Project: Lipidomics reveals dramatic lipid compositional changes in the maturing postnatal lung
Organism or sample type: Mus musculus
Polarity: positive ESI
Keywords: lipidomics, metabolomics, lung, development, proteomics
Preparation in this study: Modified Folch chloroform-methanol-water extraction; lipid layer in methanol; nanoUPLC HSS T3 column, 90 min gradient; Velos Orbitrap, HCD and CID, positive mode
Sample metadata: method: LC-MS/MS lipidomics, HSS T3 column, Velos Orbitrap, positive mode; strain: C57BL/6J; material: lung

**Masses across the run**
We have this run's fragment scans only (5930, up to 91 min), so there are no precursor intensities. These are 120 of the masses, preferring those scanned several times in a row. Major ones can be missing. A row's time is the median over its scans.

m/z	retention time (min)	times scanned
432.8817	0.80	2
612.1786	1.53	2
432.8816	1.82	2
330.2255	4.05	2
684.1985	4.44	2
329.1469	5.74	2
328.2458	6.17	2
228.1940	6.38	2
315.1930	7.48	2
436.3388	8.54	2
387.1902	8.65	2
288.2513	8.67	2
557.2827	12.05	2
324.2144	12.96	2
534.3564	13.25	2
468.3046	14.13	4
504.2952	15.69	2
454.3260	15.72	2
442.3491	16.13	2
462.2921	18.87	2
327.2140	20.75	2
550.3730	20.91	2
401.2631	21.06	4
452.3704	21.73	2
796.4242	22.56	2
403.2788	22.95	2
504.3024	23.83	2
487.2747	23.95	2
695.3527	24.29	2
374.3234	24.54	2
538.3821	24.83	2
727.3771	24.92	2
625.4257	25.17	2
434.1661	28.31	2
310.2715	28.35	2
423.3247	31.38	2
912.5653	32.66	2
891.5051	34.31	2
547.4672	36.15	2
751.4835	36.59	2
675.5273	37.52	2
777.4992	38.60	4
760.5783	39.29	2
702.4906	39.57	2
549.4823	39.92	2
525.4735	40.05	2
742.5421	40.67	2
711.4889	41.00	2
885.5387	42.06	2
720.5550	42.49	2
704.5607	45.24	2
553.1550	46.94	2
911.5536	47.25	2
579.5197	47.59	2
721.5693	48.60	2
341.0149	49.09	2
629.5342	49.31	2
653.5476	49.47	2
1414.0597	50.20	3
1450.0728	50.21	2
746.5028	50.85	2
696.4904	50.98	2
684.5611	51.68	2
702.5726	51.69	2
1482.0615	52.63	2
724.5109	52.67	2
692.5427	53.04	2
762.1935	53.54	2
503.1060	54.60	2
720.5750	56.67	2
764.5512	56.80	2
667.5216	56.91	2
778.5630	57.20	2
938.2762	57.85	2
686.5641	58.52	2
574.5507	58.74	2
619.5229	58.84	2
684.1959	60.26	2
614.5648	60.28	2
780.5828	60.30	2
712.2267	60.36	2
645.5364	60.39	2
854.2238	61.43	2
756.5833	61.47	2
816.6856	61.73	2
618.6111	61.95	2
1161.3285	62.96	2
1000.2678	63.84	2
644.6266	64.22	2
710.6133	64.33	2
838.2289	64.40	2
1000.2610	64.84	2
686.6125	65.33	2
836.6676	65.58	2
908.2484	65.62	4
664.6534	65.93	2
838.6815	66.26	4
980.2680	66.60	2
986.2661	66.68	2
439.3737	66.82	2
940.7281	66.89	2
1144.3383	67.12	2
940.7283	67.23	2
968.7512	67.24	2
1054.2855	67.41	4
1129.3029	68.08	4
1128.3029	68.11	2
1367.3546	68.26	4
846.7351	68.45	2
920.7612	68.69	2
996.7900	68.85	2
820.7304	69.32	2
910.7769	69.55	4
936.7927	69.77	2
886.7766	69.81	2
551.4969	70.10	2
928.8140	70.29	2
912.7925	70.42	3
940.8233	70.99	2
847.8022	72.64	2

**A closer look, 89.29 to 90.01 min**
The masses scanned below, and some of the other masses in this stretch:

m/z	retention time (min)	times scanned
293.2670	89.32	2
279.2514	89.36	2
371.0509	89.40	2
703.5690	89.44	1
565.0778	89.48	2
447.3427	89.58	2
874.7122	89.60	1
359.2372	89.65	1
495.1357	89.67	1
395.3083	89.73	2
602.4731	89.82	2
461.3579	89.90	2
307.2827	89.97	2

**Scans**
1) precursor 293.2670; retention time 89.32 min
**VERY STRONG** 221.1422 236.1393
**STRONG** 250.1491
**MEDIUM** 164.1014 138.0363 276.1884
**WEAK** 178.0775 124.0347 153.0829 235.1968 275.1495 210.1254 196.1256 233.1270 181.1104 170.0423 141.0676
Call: Composition C17H33N4+; not identified further. This scan alone may not settle the call. Some main peaks are unassigned, so the spectrum may be mixed.

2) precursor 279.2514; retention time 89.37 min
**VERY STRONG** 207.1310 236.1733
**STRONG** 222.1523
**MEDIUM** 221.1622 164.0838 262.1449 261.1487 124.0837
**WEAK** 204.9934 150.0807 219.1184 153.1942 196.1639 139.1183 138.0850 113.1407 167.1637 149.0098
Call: Ion formula probably C16H31N4+. This scan alone may not settle the call. Some main peaks are unassigned, so the spectrum may be mixed.

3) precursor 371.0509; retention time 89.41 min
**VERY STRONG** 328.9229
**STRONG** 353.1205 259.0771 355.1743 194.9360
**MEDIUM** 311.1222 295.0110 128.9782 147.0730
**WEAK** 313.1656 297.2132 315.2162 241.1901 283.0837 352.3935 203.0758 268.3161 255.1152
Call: Reads as metal adduct ion. This scan alone may not settle the call. Estimated probability 0.76.

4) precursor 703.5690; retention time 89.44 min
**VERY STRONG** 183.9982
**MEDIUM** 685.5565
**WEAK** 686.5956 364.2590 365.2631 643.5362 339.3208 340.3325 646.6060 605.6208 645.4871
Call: Tentative formulas, best first: C39H80N2O6P+ 0.85. If right, neutral C39H79N2O6P, [M+H]+. Assuming C39H80N2O6P+: peaks explained: 685.5565 C39H78N2O5P+, 643.5362 C38H76O5P+, 364.2590 C18H39NO4P+. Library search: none.

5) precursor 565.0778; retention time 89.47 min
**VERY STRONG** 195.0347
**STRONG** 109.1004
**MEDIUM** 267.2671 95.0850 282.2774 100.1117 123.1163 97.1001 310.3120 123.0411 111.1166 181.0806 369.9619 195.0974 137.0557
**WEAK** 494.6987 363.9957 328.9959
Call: Small ions: 123.1163 C9H15+, 111.1166 C8H15+, 109.1004 C8H13+, 100.1117 C6H14N+, 97.1001 C7H13+, 95.0850 C7H11+. No confident formula. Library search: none.

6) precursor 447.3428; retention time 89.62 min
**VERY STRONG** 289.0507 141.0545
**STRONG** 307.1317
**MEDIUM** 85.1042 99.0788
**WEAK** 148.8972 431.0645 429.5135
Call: Ion formula probably C28H47O4+. This scan alone may not settle the call. Some main peaks are unassigned, so the spectrum may be mixed.

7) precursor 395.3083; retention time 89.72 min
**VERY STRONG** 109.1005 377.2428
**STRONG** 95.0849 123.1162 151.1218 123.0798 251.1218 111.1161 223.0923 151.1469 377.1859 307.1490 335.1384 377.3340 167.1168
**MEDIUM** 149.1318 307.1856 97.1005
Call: Small ions: 167.1168 C9H15N2O+, 151.1469 C11H19+, 151.1218 C9H15N2+, 149.1318 C11H17+, 123.1162 C9H15+, 123.0798 C8H11O+, 111.1161 C8H15+, 109.1005 C8H13+, 97.1005 C7H13+, 95.0849 C7H11+. No confident formula. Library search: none.

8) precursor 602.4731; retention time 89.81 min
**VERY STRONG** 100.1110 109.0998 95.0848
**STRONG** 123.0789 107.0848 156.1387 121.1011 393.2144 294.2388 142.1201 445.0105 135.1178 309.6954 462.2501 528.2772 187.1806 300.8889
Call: Ion formula probably C37H64NO5+. Estimated probability 0.83.
Assigned peaks: 123.0789 = C8H11O+ | 121.1011 = C9H13+ | 109.0998 = C8H13+ | 107.0848 = C8H11+ | 100.1110 = C6H14N+ | 95.0848 = C7H11+

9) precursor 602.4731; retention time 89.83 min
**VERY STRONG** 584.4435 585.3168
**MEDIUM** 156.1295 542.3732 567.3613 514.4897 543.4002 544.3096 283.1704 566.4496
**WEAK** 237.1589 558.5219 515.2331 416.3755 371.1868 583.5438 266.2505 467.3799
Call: Ion formula probably C37H64NO5+. This scan alone may not settle the call.

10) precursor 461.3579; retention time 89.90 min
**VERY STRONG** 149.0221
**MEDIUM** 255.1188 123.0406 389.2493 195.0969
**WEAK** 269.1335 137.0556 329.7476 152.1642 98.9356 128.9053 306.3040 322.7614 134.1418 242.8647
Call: Ion C29H49O4+, likely [M+H]+ of C29H48O4; structure open. Estimated probability 0.78. Likely class: Benzene and substituted derivatives.
Assigned peaks: 149.0221 = C8H5O3+
Ranked candidates for C29H48O4 [M+H]+: 1-O-decyl 2-O-undecyl benzene-1,2-dicarboxylate, CCCCCCCCCCCOC(=O)c1ccccc1C(=O)OCCCCCCCCCC, p=20% | 2-henicosoxycarbonylbenzoic acid, CCCCCCCCCCCCCCCCCCCCCOC(=O)c1ccccc1C(=O)O, p=7% | other, p=73%

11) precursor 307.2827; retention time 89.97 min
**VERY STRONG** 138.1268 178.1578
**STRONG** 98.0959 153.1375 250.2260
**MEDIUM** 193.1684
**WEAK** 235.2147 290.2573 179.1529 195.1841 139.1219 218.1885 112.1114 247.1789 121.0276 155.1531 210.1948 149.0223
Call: Ion C18H35N4+, likely [M+H]+ of C18H34N4; structure open. Estimated probability 0.99.
Assigned peaks: 290.2573 = C18H32N3+ | 250.2260 = C15H28N3+ | 235.2147 = C15H27N2+ | 218.1885 = C15H24N+ | 195.1841 = C12H23N2+ | 193.1684 = C12H21N2+ | 179.1529 = C11H19N2+ | 178.1578 = C12H20N+ | 153.1375 = C9H17N2+ | 139.1219 = C8H15N2+ | 138.1268 = C9H16N+ | 112.1114 = C7H14N+ | 98.0959 = C6H12N+
Ranked candidates for C18H34N4 [M+H]+: CC1(C)CC(=NN=C2CC(C)(C)NC(C)(C)C2)CC(C)(C)N1, p=22% | CCC1CC(=NN=C2CC(C)(C)NC(C)(C)C2)CC(C)(C)N1, p=9% | other, p=69%

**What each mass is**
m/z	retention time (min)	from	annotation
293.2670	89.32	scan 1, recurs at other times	probably C17H33N4+ (the spectrum may be mixed) (perhaps background, or a peak's tail)
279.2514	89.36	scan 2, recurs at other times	tentatively C16H31N4+ (the spectrum may be mixed) (perhaps background, or a peak's tail)
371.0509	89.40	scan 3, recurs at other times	probably a metal adduct ion (perhaps background, or a peak's tail)
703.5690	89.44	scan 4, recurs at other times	unlabelled (perhaps background, or a peak's tail)
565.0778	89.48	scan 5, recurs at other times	unlabelled (perhaps background, or a peak's tail)
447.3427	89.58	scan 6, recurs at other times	tentatively C28H47O4+ (the spectrum may be mixed) (perhaps background, or a peak's tail)
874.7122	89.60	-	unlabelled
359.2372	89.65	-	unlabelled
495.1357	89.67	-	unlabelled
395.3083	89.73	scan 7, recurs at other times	unlabelled (perhaps background, or a peak's tail)
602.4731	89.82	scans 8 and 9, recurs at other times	tentatively C37H64NO5+ (perhaps background, or a peak's tail)
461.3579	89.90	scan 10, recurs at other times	probably C29H48O4 [M+H]+ (perhaps background, or a peak's tail)
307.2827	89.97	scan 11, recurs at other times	probably C18H34N4 [M+H]+ (perhaps background, or a peak's tail)